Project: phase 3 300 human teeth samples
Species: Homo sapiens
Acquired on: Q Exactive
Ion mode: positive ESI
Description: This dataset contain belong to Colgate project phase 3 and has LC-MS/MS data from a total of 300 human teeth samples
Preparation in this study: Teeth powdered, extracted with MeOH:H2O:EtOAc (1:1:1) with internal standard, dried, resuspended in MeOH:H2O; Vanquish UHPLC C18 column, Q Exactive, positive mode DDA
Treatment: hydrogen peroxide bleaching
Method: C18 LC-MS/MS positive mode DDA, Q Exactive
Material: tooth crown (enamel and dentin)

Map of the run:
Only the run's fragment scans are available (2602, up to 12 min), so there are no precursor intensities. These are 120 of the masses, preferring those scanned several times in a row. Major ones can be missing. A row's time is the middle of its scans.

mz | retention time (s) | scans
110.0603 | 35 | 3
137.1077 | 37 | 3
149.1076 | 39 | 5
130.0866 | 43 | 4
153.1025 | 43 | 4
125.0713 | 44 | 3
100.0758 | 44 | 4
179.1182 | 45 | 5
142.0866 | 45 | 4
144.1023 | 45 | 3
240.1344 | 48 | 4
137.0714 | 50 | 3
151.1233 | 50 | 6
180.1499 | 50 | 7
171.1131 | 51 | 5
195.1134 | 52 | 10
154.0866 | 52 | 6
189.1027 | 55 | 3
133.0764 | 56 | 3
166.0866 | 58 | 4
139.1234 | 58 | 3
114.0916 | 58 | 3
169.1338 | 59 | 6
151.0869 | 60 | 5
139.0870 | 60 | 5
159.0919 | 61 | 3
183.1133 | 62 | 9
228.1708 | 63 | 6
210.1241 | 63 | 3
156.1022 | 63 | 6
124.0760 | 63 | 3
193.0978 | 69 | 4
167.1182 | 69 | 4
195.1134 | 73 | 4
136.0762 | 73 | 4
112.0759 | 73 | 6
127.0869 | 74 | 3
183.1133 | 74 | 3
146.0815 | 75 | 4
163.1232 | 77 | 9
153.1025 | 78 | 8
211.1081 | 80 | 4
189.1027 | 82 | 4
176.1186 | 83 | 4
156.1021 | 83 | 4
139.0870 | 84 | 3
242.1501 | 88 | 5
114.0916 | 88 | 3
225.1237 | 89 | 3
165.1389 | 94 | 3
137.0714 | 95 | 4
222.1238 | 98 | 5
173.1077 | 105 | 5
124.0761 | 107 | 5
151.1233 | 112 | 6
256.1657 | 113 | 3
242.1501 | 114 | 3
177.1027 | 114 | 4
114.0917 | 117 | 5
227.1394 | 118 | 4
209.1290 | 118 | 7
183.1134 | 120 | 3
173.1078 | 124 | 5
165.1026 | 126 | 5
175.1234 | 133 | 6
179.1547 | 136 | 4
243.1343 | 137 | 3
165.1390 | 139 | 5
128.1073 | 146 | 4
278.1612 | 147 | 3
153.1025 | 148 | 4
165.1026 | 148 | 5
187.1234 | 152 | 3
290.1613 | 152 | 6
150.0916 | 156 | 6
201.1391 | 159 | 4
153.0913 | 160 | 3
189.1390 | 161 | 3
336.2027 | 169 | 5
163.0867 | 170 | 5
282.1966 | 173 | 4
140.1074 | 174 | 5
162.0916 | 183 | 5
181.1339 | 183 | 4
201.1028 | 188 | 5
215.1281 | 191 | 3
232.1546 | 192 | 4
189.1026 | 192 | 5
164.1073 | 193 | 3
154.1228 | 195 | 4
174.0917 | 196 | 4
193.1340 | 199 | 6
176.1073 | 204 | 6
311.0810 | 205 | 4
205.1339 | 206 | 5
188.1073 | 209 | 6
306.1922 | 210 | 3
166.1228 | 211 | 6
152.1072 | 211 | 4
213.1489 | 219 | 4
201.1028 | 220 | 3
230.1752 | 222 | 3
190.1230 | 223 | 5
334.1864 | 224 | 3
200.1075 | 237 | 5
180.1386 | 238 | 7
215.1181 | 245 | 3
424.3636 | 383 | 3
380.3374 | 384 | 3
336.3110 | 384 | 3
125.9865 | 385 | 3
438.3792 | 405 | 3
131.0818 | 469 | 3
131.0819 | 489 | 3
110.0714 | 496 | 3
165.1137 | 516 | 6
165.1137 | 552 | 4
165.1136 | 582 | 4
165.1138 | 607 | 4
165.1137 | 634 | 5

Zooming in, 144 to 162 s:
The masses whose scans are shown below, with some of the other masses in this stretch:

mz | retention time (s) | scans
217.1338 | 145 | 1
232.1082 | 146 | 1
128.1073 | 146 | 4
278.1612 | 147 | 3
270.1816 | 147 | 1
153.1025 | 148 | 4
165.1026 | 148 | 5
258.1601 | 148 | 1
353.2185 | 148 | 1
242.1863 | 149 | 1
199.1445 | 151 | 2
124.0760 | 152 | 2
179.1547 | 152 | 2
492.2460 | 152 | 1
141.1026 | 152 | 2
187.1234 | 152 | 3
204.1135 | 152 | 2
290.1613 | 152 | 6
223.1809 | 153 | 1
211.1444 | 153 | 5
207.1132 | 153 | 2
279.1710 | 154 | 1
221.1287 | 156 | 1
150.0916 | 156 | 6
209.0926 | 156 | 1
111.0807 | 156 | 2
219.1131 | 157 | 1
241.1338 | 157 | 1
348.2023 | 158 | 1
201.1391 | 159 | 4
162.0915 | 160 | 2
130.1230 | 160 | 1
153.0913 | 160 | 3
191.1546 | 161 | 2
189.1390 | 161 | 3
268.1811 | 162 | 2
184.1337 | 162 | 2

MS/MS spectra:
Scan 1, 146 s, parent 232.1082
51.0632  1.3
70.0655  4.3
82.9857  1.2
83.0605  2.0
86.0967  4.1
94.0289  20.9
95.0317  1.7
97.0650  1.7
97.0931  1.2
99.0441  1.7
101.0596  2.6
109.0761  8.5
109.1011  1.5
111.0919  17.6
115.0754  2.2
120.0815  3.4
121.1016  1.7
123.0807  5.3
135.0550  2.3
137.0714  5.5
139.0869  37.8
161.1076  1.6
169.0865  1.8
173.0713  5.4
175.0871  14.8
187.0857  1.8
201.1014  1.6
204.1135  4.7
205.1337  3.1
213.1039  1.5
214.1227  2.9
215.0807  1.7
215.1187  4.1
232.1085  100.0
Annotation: C12H14N3O2+; most likely C12H13N3O2 as [M+H]+. No structure assigned.
Peak formulas, by exact mass: 70.0655: C4H8N+ | 83.0605: C4H7N2+ | 94.0289: C5H4NO+ | 97.0650: C6H9O+ | 99.0441: C5H7O2+ | 101.0596: C5H9O2+ | 109.0761: C6H9N2+ | 111.0919: C6H11N2+ | 115.0754: C6H11O2+ | 120.0815: C8H10N+ | 121.1016: C9H13+ | 123.0807: C8H11O+ | 135.0550: C7H7N2O+ loss of C5H7NO | 137.0714: C7H9N2O+ loss of C5H5NO | 139.0869: C7H11N2O+ loss of C5H3NO | 161.1076: C10H13N2+ loss of C2HNO2 | 173.0713: C10H9N2O+ loss of C2H5NO | 175.0871: C10H11N2O+ loss of C2H3NO | 204.1135: C11H14N3O+ loss of CO | 232.1085: precursor

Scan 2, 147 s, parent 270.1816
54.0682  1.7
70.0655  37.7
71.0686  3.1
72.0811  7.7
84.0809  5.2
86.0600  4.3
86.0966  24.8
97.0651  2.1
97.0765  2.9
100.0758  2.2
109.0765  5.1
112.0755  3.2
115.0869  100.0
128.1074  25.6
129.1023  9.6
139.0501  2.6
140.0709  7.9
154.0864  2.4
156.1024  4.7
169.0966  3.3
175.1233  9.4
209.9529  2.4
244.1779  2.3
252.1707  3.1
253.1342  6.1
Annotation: Ion formula probably C13H24N3O3+. Class: Carboxylic acids and derivatives.
Peak formulas, by exact mass: 70.0655: C4H8N+ | 72.0811: C4H10N+ | 84.0809: C5H10N+ | 86.0600: C4H8NO+ | 86.0966: C5H12N+ | 109.0765: C6H9N2+ | 115.0869: C5H11N2O+ | 128.1074: C7H14NO+ | 129.1023: C6H13N2O+ | 140.0709: C7H10NO2+ | 156.1024: C8H14NO2+ | 175.1233: C11H15N2+

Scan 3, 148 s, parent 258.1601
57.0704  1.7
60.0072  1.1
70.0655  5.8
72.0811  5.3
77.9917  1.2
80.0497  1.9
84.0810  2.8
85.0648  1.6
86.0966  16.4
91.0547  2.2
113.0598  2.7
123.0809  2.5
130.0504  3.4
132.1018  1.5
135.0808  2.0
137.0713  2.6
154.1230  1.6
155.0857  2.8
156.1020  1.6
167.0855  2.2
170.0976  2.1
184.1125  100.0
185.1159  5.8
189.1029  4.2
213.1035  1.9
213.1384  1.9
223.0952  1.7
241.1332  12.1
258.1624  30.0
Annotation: Ion formula probably C15H20N3O+.
Peak formulas, by exact mass: 70.0655: C4H8N+ | 72.0811: C4H10N+ | 86.0966: C5H12N+ | 184.1125: C13H14N+ loss of C2H6N2O | 189.1029: C11H13N2O+ loss of C4H7N | 241.1332: C15H17N2O+ loss of NH3 | 258.1624: precursor

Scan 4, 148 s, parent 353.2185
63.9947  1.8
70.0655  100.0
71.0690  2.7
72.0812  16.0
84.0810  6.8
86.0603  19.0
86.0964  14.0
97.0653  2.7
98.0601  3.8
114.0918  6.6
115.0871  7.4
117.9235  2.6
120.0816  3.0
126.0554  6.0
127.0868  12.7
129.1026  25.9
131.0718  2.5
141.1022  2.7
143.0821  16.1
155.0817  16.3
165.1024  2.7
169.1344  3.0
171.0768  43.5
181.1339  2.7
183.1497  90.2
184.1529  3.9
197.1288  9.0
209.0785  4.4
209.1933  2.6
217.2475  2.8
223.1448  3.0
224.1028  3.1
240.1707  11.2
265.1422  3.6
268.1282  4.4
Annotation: C17H29N4O4+; most likely C17H28N4O4 as [M+H]+. No structure assigned. Class: Carboxylic acids and derivatives.
Peak formulas, by exact mass: 70.0655: C4H8N+ | 72.0812: C4H10N+ | 84.0810: C5H10N+ | 86.0603: C4H8NO+ | 86.0964: C5H12N+ | 114.0918: C6H12NO+ | 115.0871: C5H11N2O+ | 126.0554: C6H8NO2+ | 127.0868: C6H11N2O+ | 129.1026: C6H13N2O+ | 143.0821: C6H11N2O2+ | 155.0817: C7H11N2O2+ | 171.0768: C7H11N2O3+ | 183.1497: C10H19N2O+ | 197.1288: C10H17N2O2+ | 240.1707: C12H22N3O2+

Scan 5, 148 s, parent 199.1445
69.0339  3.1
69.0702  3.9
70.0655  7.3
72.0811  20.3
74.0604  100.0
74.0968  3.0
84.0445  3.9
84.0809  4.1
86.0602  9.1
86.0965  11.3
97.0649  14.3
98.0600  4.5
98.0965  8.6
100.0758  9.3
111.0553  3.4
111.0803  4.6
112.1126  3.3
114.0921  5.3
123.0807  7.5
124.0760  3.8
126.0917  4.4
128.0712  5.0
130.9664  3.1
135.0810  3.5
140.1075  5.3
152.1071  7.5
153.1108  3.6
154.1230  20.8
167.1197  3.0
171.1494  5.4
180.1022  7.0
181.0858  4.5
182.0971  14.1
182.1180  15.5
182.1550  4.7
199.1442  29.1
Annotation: Ion formula C10H19N2O2+; adduct and structure open.
Peak formulas, by exact mass: 70.0655: C4H8N+ | 72.0811: C4H10N+ | 74.0604: C3H8NO+ | 84.0809: C5H10N+ | 86.0602: C4H8NO+ | 86.0965: C5H12N+ | 97.0649: C6H9O+ | 98.0600: C5H8NO+ | 98.0965: C6H12N+ | 100.0758: C5H10NO+ loss of C5H9NO | 111.0803: C7H11O+ loss of C3H8N2O | 114.0921: C6H12NO+ loss of C4H7NO | 123.0807: C8H11O+ loss of C2H8N2O | 126.0917: C7H12NO+ loss of C3H7NO | 128.0712: C6H10NO2+ loss of C4H9N | 140.1075: C8H14NO+ loss of C2H5NO | 152.1071: C9H14NO+ loss of CH5NO | 154.1230: C9H16NO+ loss of CH3NO | 171.1494: C9H19N2O+ loss of CO | 182.1180: C10H16NO2+ loss of NH3 | 199.1442: precursor

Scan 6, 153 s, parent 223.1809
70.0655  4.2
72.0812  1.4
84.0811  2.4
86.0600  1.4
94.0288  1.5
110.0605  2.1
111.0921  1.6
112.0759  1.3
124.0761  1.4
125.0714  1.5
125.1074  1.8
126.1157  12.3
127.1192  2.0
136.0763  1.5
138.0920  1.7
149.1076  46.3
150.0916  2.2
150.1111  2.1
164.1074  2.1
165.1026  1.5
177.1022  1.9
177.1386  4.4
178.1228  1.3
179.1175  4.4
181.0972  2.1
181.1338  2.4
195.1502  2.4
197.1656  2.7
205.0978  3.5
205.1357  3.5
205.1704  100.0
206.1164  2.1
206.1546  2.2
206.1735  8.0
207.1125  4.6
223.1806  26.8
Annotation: C13H23N2O+; most likely C13H22N2O as [M+H]+. No structure assigned.
Peak formulas, by exact mass: 70.0655: C4H8N+ | 149.1076: C9H13N2+ loss of C4H10O | 177.1386: C11H17N2+ loss of C2H6O | 179.1175: C10H15N2O+ loss of C3H8 | 205.1704: C13H21N2+ loss of H2O | 223.1806: precursor

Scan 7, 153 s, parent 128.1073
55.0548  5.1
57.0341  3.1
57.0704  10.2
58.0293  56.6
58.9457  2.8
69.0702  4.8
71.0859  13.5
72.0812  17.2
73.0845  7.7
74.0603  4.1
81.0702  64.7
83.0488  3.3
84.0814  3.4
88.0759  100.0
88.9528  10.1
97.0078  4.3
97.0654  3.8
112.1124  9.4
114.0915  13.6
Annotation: Ion formula C7H14NO+; adduct and structure open.
Peak formulas, by exact mass: 55.0548: C4H7+ loss of C3H7NO | 57.0704: C4H9+ loss of C3H5NO | 58.0293: C2H4NO+ loss of C5H10 | 69.0702: C5H9+ loss of C2H5NO | 71.0859: C5H11+ loss of C2H3NO | 72.0812: C4H10N+ loss of C3H4O | 74.0603: C3H8NO+ loss of C4H6 | 81.0702: C6H9+ loss of CH5NO | 88.0759: C4H10NO+ loss of C3H4 | 114.0915: C6H12NO+ loss of CH2

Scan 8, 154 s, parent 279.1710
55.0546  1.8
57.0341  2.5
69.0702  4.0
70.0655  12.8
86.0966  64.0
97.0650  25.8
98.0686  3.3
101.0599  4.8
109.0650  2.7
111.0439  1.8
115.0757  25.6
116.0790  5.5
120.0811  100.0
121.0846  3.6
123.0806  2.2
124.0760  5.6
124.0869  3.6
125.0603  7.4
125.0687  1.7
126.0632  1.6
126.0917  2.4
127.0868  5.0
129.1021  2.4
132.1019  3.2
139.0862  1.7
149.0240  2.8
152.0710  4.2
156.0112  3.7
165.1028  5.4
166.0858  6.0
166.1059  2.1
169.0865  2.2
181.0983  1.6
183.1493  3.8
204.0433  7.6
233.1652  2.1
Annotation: C15H23N2O3+; most likely C15H22N2O3 as [M+H]+. No structure assigned. Class: Carboxylic acids and derivatives.
Peak formulas, by exact mass: 70.0655: C4H8N+ | 86.0966: C5H12N+ | 97.0650: C6H9O+ | 101.0599: C5H9O2+ | 115.0757: C6H11O2+ | 120.0811: C8H10N+ | 124.0760: C7H10NO+ | 125.0603: C7H9O2+ | 127.0868: C6H11N2O+ | 152.0710: C8H10NO2+ | 165.1028: C9H13N2O+ | 166.0858: C9H12NO2+

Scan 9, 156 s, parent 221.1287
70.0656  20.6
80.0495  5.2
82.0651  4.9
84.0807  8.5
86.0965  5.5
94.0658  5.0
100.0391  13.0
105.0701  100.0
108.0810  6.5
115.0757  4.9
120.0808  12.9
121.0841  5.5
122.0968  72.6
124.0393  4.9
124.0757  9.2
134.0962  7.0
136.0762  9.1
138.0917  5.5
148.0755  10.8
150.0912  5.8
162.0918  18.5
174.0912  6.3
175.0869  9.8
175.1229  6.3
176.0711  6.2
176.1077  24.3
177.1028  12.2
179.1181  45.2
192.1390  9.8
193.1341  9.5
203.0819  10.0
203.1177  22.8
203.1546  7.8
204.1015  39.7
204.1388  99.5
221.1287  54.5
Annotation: C12H17N2O2+; most likely C12H16N2O2 as [M+H]+. No structure assigned.
Peak formulas, by exact mass: 70.0656: C4H8N+ | 80.0495: C5H6N+ | 82.0651: C5H8N+ | 84.0807: C5H10N+ | 86.0965: C5H12N+ | 94.0658: C6H8N+ | 100.0391: C4H6NO2+ | 105.0701: C8H9+ | 108.0810: C7H10N+ | 115.0757: C6H11O2+ | 120.0808: C8H10N+ | 122.0968: C8H12N+ loss of C4H5NO2 | 124.0393: C6H6NO2+ loss of C6H11N | 124.0757: C7H10NO+ loss of C5H7NO | 134.0962: C9H12N+ loss of C3H5NO2 | 136.0762: C8H10NO+ loss of C4H7NO | 138.0917: C8H12NO+ loss of C4H5NO | 148.0755: C9H10NO+ loss of C3H7NO | 150.0912: C9H12NO+ loss of C3H5NO | 162.0918: C10H12NO+ loss of C2H5NO | 174.0912: C11H12NO+ loss of CH5NO | 175.0869: C10H11N2O+ loss of C2H6O | 175.1229: C11H15N2+ loss of CH2O2 | 176.0711: C10H10NO2+ loss of C2H7N | 176.1077: C11H14NO+ loss of CH3NO | 177.1028: C10H13N2O+ loss of C2H4O | 179.1181: C10H15N2O+ loss of C2H2O | 193.1341: C11H17N2O+ loss of CO | 203.1177: C12H15N2O+ loss of H2O | 204.1015: C12H14NO2+ loss of NH3 | 221.1287: precursor

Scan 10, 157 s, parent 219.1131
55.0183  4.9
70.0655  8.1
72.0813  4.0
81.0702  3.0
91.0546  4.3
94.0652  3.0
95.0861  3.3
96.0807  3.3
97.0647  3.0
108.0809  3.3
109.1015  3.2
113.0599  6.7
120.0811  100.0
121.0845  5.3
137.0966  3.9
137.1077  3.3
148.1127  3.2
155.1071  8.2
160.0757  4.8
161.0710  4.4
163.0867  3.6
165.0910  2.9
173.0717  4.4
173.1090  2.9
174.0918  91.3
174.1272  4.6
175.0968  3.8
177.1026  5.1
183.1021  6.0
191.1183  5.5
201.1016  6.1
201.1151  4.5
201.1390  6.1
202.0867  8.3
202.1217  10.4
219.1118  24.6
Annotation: C12H15N2O2+; most likely C12H14N2O2 as [M+H]+. No structure assigned.
Structure candidates for C12H14N2O2 [M+H]+, most likely first: 3-phenyl-2-(prop-2-enoylamino)propanamide, C=CC(=O)NC(Cc1ccccc1)C(N)=O (39%) | 2-amino-3-phenyl-N-prop-2-enoylpropanamide, C=CC(=O)NC(=O)C(N)Cc1ccccc1 (8%) | not listed (53%)
Peak formulas, by exact mass: 55.0183: C3H3O+ | 70.0655: C4H8N+ | 91.0546: C7H7+ | 113.0599: C6H9O2+ | 120.0811: C8H10N+ loss of C4H5NO2 | 160.0757: C10H10NO+ loss of C2H5NO | 161.0710: C9H9N2O+ loss of C3H6O | 173.0717: C10H9N2O+ loss of C2H6O | 174.0918: C11H12NO+ loss of CH3NO | 177.1026: C10H13N2O+ loss of C2H2O | 191.1183: C11H15N2O+ loss of CO | 202.0867: C12H12NO2+ loss of NH3 | 219.1118: precursor

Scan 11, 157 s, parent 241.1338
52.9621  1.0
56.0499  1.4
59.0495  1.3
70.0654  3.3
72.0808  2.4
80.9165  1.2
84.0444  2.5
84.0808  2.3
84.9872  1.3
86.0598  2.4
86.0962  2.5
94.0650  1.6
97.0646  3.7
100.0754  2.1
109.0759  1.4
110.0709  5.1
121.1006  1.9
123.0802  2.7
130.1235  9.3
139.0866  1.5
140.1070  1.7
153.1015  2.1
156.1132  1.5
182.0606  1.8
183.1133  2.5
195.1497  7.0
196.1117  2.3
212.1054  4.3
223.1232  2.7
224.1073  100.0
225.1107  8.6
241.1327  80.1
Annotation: Ion formula C15H17N2O+; adduct and structure open.
Peak formulas, by exact mass: 224.1073: C15H14NO+ loss of NH3 | 241.1327: precursor

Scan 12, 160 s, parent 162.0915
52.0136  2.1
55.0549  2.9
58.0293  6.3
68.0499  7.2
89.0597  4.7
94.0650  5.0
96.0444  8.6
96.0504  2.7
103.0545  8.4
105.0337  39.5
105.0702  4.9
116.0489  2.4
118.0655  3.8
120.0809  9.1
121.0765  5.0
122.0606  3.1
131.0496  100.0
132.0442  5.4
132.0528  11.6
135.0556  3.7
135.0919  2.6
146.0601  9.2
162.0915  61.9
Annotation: Ion formula C10H12NO+; adduct and structure open.
Peak formulas, by exact mass: 58.0293: C2H4NO+ | 68.0499: C4H6N+ loss of C6H6O | 94.0650: C6H8N+ loss of C4H4O | 96.0444: C5H6NO+ loss of C5H6 | 103.0545: C8H7+ loss of C2H5NO | 105.0337: C7H5O+ loss of C3H7N | 105.0702: C8H9+ loss of C2H3NO | 120.0809: C8H10N+ loss of C2H2O | 131.0496: C9H7O+ loss of CH5N | 132.0442: C8H6NO+ loss of C2H6 | 146.0601: C9H8NO+ loss of CH4 | 162.0915: precursor

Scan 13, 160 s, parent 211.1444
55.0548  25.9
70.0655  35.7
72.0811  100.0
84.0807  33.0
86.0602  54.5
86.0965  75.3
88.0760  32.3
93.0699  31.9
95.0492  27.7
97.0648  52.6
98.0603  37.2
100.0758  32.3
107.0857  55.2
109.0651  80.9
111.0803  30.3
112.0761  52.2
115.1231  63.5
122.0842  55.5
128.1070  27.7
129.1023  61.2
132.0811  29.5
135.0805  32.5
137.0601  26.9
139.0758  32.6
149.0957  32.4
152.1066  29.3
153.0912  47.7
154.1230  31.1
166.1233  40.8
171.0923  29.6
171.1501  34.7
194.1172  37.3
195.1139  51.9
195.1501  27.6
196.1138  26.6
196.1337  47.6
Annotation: Ion formula probably C11H19N2O2+.
Peak formulas, by exact mass: 55.0548: C4H7+ | 70.0655: C4H8N+ | 72.0811: C4H10N+ | 84.0807: C5H10N+ | 86.0602: C4H8NO+ | 86.0965: C5H12N+ | 88.0760: C4H10NO+ | 93.0699: C7H9+ | 95.0492: C6H7O+ | 97.0648: C6H9O+ | 98.0603: C5H8NO+ | 100.0758: C5H10NO+ | 107.0857: C8H11+ | 109.0651: C7H9O+ | 111.0803: C7H11O+ | 112.0761: C6H10NO+ loss of C5H9NO | 115.1231: C6H15N2+ loss of C5H4O2 | 122.0842: C7H10N2+• | 128.1070: C7H14NO+ loss of C4H5NO | 129.1023: C6H13N2O+ loss of C5H6O | 132.0811: C9H10N+ | 135.0805: C9H11O+ loss of C2H8N2O | 137.0601: C8H9O2+ loss of C3H10N2 | 139.0758: C8H11O2+ loss of C3H8N2 | 149.0957: C10H13O+ loss of CH6N2O | 152.1066: C9H14NO+ loss of C2H5NO | 153.0912: C9H13O2+ loss of C2H6N2 | 154.1230: C9H16NO+ loss of C2H3NO | 166.1233: C10H16NO+ loss of CH3NO | 194.1172: C11H16NO2+ loss of NH3 | 195.1139: C10H15N2O2+ loss of CH4

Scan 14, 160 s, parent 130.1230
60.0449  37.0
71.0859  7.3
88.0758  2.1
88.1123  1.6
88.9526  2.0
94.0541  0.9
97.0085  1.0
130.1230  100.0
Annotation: C7H16NO+; most likely C7H15NO as [M+H]+. No structure assigned.
Structure candidates for C7H15NO [M+H]+, most likely first: N-pentylacetamide, CCCCCNC(C)=O (7%) | N-(3-Methylbutyl)acetamide, CC(=O)NCCC(C)C (4%) | not listed (89%)
Peak formulas, by exact mass: 60.0449: C2H6NO+ loss of C5H10 | 71.0859: C5H11+ loss of C2H5NO | 88.0758: C4H10NO+ loss of C3H6 | 88.1123: C5H14N+ loss of C2H2O | 130.1230: precursor

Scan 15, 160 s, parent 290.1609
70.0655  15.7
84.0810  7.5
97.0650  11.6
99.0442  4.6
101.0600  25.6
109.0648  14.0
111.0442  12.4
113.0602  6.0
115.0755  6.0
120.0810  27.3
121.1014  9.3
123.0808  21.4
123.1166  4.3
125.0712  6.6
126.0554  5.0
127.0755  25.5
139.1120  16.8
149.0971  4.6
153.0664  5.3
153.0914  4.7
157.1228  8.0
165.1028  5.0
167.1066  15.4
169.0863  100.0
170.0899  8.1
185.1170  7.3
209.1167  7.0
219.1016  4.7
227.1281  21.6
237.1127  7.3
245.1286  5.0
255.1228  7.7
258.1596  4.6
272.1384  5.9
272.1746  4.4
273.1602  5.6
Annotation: Ion formula C13H24NO6+; adduct and structure open.
Peak formulas, by exact mass: 97.0650: C6H9O+ | 99.0442: C5H7O2+ | 101.0600: C5H9O2+ | 109.0648: C7H9O+ | 111.0442: C6H7O2+ | 113.0602: C6H9O2+ | 115.0755: C6H11O2+ | 121.1014: C9H13+ | 123.0808: C8H11O+ | 123.1166: C9H15+ | 127.0755: C7H11O2+ | 139.1120: C9H15O+ | 149.0971: C10H13O+ | 153.0914: C9H13O2+ | 157.1228: C9H17O2+ | 167.1066: C10H15O2+ | 169.0863: C9H13O3+ | 185.1170: C10H17O3+ | 209.1167: C12H17O3+ | 219.1016: C13H15O3+ | 227.1281: C12H19O4+ loss of CH5NO2 | 237.1127: C13H17O4+ loss of 2 H2O + NH3 | 255.1228: C13H19O5+ loss of H2O + NH3

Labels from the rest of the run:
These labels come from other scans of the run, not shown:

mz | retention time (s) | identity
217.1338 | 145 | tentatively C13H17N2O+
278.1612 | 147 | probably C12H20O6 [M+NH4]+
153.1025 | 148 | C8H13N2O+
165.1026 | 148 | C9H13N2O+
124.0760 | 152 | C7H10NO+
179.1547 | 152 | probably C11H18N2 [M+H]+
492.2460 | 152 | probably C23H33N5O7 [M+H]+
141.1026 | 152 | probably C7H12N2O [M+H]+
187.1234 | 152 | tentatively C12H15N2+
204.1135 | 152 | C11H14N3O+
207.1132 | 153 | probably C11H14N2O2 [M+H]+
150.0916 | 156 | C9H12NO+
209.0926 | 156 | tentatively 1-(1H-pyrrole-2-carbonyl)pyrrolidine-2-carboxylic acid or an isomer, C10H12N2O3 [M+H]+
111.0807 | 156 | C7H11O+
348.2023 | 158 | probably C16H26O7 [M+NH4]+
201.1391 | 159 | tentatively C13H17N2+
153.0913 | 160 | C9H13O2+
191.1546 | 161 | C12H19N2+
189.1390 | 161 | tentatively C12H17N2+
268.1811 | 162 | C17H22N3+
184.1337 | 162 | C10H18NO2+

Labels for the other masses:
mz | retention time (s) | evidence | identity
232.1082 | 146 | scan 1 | probably C12H13N3O2 [M+H]+
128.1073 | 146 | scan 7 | C7H14NO+
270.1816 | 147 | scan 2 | tentatively C13H24N3O3+
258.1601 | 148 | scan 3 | tentatively C15H20N3O+
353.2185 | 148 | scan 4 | probably C17H28N4O4 [M+H]+
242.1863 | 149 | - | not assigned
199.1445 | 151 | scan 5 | C10H19N2O2+
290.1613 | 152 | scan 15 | C13H24NO6+
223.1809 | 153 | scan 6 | probably C13H22N2O [M+H]+
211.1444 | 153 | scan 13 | tentatively C11H19N2O2+
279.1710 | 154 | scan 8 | probably C15H22N2O3 [M+H]+
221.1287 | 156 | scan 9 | probably C12H16N2O2 [M+H]+
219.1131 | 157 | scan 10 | probably C12H14N2O2 [M+H]+
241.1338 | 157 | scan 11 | C15H17N2O+
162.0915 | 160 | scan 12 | C10H12NO+
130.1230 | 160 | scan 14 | probably C7H15NO [M+H]+